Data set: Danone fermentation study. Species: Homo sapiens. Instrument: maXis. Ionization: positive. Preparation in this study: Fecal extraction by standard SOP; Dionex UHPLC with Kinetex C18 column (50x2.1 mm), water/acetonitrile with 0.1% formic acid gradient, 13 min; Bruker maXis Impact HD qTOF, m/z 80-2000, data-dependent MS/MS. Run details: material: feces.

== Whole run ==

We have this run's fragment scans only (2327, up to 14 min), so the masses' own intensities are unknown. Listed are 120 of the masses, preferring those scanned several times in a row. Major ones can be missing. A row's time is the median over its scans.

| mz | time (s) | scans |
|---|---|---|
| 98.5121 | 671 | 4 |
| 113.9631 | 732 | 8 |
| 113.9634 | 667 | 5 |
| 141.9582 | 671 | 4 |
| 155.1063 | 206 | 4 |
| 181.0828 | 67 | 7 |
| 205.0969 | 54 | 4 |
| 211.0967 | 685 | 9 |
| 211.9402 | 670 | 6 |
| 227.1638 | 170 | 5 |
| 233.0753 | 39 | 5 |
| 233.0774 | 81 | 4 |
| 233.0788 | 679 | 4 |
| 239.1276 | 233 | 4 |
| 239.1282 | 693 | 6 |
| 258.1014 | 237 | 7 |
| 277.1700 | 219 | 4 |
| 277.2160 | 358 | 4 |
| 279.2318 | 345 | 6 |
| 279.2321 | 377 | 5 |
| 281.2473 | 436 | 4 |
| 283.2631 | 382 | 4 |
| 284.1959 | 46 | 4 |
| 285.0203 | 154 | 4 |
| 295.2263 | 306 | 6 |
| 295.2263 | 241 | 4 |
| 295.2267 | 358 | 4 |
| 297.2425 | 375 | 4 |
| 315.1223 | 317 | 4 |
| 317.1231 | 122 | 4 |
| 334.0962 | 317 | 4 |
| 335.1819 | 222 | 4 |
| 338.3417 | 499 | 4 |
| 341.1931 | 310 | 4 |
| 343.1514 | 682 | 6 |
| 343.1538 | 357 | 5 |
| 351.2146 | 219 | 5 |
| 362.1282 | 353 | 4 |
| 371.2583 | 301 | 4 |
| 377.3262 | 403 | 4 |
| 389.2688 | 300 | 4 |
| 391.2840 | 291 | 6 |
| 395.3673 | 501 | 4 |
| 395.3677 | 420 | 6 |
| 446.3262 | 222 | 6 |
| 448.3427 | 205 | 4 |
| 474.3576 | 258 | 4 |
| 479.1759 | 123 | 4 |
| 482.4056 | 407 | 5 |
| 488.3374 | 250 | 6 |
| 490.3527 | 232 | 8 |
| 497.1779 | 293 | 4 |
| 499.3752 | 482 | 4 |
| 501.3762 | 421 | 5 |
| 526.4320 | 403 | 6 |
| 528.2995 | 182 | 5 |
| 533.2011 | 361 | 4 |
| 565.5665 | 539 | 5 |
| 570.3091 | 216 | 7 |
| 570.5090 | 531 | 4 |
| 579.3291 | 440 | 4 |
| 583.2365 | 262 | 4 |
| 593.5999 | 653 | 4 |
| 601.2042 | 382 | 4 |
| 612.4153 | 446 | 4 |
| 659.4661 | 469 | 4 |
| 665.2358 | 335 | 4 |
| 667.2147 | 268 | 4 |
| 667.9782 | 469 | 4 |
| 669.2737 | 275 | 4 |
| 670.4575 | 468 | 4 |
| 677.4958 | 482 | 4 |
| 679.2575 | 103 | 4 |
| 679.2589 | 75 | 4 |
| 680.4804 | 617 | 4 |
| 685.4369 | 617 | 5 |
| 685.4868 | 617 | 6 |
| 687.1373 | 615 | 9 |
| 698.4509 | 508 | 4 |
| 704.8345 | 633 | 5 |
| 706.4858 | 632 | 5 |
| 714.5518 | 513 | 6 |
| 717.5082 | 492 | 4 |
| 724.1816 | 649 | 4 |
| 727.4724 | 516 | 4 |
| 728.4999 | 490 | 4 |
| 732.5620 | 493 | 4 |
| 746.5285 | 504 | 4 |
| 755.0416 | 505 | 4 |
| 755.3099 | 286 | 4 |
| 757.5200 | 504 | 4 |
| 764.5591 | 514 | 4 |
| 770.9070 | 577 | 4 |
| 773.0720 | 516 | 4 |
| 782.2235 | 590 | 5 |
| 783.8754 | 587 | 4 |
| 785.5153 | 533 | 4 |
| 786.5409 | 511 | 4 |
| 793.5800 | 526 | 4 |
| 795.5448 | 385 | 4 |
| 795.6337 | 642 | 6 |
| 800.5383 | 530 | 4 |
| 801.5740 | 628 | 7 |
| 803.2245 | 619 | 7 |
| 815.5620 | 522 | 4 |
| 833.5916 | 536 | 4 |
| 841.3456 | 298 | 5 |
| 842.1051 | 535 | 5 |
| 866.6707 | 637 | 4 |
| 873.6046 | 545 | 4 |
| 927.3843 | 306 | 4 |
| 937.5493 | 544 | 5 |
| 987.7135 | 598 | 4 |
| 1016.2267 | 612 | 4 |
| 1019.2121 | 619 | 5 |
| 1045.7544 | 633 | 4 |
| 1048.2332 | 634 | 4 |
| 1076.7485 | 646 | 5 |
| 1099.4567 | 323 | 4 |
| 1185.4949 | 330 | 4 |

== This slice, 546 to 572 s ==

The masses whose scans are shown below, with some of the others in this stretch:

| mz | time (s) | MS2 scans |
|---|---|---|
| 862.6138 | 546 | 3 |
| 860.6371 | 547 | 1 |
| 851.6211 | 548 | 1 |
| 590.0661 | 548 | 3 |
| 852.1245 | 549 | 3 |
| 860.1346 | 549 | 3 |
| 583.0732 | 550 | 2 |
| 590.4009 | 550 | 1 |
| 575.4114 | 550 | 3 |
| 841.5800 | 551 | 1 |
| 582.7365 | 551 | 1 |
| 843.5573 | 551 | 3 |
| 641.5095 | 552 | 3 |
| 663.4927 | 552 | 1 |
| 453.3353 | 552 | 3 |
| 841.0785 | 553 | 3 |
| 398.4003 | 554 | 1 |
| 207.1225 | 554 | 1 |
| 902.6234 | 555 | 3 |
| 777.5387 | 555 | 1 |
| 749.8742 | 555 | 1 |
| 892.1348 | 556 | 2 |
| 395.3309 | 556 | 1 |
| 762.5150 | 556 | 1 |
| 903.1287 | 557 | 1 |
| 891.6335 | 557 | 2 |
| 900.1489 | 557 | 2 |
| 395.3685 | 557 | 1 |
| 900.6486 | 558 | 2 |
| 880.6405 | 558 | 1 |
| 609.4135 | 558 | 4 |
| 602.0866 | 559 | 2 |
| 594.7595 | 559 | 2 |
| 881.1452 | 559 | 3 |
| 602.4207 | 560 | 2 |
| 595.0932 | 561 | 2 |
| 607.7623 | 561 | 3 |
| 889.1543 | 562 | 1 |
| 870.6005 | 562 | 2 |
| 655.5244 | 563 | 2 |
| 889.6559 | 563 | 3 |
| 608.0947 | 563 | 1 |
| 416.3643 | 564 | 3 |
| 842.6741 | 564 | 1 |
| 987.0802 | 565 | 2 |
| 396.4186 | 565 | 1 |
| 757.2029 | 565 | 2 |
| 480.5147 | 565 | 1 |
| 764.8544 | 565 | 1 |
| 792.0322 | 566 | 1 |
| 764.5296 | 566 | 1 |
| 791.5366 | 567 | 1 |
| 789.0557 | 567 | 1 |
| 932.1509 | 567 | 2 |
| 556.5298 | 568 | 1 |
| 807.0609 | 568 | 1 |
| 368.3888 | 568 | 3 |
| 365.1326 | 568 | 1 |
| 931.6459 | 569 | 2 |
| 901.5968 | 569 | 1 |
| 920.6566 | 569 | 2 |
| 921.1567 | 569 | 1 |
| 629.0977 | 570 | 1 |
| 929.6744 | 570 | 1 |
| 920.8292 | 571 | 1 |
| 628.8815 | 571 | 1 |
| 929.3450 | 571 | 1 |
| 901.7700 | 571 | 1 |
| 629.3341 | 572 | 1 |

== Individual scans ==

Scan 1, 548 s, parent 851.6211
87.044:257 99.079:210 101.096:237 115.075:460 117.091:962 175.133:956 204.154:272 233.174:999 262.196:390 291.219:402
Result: By mass alone: 117.091 C6H13O2+, 115.075 C6H11O2+, 101.096 C6H13O+, 87.044 C4H7O2+.

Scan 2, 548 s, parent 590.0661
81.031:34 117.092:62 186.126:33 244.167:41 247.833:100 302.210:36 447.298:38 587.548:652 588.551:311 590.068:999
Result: Reads as inorganic or metal-containing ion.

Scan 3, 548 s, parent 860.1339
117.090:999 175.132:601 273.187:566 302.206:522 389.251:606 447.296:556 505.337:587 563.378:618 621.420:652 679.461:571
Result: Unknown.

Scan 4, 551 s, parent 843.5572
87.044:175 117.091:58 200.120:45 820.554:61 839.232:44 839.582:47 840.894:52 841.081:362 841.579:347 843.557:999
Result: By mass alone: 87.044 C4H7O2+.

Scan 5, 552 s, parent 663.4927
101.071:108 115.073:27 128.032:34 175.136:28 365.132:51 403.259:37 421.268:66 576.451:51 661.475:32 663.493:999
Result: Tentative composition C36H68N2NaO7+. This scan alone may not settle the call.

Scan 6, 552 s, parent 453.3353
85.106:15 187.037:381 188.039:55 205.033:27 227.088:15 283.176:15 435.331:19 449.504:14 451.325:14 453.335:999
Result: Tentative composition C30H45O3+. This scan alone may not settle the call.

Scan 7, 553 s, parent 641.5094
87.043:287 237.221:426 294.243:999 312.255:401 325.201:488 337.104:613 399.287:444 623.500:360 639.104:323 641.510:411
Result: Ion C36H69N2O7+, likely [M+H]+ of C36H68N2O7; structure open. This scan alone may not settle the call.
Assigned peaks: 87.043 = C4H7O2+; 237.221 = C16H29O+; 294.243 = C18H32NO2+; 312.255 = C18H34NO3+; 325.201 = C18H29O5+; 399.287 = C21H39N2O5+; 623.500 = C36H67N2O6+ (loss of H2O); 641.510 = precursor
Possible structures for C36H68N2O7 [M+H]+ (probability): 0.18 CC(C)CCCCCCCCCCCC(=O)OC(CCCCCCCCCCC(C)C)CC(=O)NCC(=O)NC(CO)C(=O)O; 0.15 NAGlySer 15:0/16:0, CCCCCCCCCCCCCCC(=O)OC(CCCCCCCC)CCCCCCC(=O)NCC(=O)NC(CO)C(=O)O; 0.05 Topostin D (D640), CCCCCCCCCCCCCC(CC(=O)NCC(=O)NC(CO)C(=O)O)OC(=O)CCCCCCCCCCCC(C)C; 0.62 none of these

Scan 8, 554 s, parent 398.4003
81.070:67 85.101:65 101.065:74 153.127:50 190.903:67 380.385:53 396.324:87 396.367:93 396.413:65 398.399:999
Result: Tentative composition C25H52NO2+. This scan alone may not settle the call.

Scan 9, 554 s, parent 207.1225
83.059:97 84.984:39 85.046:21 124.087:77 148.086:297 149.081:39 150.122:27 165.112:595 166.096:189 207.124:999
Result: Composition C10H15N4O+; not identified further. This scan alone may not settle the call.

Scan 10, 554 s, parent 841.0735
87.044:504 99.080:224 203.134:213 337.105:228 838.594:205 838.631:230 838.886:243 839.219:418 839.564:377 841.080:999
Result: By mass alone: 87.044 C4H7O2+.

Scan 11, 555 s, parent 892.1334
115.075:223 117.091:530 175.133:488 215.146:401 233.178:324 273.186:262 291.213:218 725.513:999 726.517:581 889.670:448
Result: By mass alone: 117.091 C6H13O2+, 115.075 C6H11O2+.

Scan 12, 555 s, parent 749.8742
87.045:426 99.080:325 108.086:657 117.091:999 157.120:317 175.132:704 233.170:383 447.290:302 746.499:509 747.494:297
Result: By mass alone: 117.091 C6H13O2+, 87.045 C4H7O2+.

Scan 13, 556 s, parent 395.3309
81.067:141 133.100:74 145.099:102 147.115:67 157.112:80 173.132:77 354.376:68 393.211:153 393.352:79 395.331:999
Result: Tentative composition C28H43O+.

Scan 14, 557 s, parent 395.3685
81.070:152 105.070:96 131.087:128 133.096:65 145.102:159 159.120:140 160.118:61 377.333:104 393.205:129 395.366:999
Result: Tentative composition C29H47+. This scan alone may not settle the call.

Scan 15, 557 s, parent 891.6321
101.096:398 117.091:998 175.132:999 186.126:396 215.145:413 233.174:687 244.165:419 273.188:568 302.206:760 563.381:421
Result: By mass alone: 101.096 C6H13O+.

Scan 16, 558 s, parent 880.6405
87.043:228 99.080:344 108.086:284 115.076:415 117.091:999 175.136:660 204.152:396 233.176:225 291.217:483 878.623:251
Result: By mass alone: 117.091 C6H13O2+, 115.076 C6H11O2+.

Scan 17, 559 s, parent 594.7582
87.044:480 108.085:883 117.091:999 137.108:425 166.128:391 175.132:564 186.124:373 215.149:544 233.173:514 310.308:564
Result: By mass alone: 137.108 C8H13N2+, 87.044 C4H7O2+.

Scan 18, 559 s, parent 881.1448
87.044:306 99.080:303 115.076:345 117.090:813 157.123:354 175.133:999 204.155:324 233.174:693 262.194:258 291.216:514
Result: By mass alone: 157.123 C9H17O2+, 115.076 C6H11O2+, 87.044 C4H7O2+.

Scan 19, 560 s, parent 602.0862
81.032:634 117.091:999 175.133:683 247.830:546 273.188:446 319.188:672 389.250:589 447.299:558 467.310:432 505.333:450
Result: By mass alone: 117.091 C6H13O2+.

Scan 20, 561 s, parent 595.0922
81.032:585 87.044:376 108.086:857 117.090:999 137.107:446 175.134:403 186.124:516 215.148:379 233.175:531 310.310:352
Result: By mass alone: 137.107 C8H13N2+, 87.044 C4H7O2+.

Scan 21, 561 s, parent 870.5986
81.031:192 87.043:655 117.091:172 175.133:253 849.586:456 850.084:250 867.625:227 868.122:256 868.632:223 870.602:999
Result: By mass alone: 87.043 C4H7O2+.

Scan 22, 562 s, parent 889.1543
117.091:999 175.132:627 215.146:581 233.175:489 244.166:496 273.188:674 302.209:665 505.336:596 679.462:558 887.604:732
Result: By mass alone: 117.091 C6H13O2+.

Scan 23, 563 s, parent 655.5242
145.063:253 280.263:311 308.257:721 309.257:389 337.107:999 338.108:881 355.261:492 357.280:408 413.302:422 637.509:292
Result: Tentative composition C37H71N2O7+.

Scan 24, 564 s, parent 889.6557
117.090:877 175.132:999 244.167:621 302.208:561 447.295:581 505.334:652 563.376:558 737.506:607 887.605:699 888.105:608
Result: Unassigned.

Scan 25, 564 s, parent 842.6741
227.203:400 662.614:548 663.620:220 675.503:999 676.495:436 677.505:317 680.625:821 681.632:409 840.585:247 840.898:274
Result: Tentative composition C48H92NO10+. This scan alone may not settle the call.

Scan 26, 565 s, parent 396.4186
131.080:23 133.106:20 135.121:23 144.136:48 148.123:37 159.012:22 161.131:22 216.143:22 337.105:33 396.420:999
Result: Tentative composition C26H54NO+. This scan alone may not settle the call.

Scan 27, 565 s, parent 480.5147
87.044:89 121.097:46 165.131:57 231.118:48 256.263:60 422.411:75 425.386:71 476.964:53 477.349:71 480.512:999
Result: Tentative composition C32H66NO+. This scan alone may not settle the call.

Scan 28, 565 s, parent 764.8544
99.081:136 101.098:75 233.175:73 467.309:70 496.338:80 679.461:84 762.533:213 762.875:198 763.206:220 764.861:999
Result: By mass alone: 99.081 C6H11O+.

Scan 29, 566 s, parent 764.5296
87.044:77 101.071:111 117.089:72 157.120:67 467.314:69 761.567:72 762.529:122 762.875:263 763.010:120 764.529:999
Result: By mass alone: 101.071 C4H9N2O+, 87.044 C4H7O2+.

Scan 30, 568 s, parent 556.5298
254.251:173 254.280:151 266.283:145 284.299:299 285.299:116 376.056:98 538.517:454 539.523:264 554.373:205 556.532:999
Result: Ion C34H70NO4+, likely [M+H]+ of C34H69NO4; structure open.

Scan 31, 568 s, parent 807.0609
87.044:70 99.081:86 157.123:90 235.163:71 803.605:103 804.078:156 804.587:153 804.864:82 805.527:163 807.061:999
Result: By mass alone: 157.123 C9H17O2+, 87.044 C4H7O2+.

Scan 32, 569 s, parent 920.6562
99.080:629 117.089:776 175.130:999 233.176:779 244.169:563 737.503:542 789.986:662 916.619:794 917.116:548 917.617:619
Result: Not annotated.

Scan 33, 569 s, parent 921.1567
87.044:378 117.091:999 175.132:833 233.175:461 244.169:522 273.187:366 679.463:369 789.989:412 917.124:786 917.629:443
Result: By mass alone: 117.091 C6H13O2+, 87.044 C4H7O2+.

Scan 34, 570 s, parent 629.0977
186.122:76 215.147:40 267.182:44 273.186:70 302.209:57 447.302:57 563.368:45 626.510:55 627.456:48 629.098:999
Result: Reads as inorganic or metal-containing ion. This scan alone may not settle the call.

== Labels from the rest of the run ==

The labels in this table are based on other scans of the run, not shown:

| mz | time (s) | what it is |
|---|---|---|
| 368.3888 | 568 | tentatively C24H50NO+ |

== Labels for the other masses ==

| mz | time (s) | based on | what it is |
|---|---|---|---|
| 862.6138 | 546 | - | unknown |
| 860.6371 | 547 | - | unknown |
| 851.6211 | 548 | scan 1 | unknown |
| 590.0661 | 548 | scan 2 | probably an inorganic or metal-containing ion |
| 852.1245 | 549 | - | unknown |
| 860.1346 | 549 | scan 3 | unknown |
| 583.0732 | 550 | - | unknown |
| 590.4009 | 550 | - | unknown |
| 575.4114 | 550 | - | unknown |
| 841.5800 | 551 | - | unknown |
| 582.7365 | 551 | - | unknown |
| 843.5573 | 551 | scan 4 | unknown |
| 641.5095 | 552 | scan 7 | probably C36H68N2O7 [M+H]+ |
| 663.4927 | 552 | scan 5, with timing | probably [M+Na]+ of the molecule that gives 641.5095 (C36H68N2O7) |
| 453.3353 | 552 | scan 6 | tentatively C30H45O3+ |
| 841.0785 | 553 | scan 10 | unknown |
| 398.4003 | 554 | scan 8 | tentatively C25H52NO2+ |
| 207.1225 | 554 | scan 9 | probably C10H15N4O+ |
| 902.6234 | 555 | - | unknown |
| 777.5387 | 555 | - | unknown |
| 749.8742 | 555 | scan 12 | unknown |
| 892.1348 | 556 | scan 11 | unknown |
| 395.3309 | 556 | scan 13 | tentatively C28H43O+ |
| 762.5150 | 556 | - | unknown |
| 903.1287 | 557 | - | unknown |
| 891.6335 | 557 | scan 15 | unknown |
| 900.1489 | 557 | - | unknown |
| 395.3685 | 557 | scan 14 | tentatively C29H47+ |
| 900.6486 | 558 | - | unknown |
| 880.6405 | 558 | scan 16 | unknown |
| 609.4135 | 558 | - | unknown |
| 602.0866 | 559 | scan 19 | unknown |
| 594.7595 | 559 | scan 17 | unknown |
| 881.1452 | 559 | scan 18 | unknown |
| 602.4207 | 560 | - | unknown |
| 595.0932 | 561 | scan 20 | unknown |
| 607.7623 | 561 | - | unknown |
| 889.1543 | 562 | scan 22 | unknown |
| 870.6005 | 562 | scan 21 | unknown |
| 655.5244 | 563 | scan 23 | tentatively C37H71N2O7+ |
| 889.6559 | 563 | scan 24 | unknown |
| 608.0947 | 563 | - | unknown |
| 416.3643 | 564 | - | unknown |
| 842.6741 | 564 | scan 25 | tentatively C48H92NO10+ |
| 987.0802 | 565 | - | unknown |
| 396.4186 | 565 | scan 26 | tentatively C26H54NO+ |
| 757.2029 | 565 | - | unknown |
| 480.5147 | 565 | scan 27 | tentatively C32H66NO+ |
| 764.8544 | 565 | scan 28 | unknown |
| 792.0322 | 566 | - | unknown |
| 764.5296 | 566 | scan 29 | unknown |
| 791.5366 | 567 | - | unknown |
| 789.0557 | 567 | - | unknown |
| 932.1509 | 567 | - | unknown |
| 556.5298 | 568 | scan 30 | probably C34H69NO4 [M+H]+ |
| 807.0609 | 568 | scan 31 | unknown |
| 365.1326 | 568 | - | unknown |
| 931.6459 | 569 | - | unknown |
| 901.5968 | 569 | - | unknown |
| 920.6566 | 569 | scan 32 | unknown |
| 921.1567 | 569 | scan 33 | unknown |
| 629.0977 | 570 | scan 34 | probably an inorganic or metal-containing ion |
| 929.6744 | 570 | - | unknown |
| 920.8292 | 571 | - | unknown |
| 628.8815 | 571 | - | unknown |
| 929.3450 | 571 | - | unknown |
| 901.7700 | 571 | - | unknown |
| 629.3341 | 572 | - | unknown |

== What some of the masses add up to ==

- At 552 s, 2 masses probably come from one molecule, C36H68N2O7: 641.5095 [M+H]+ and 663.4927 [M+Na]+.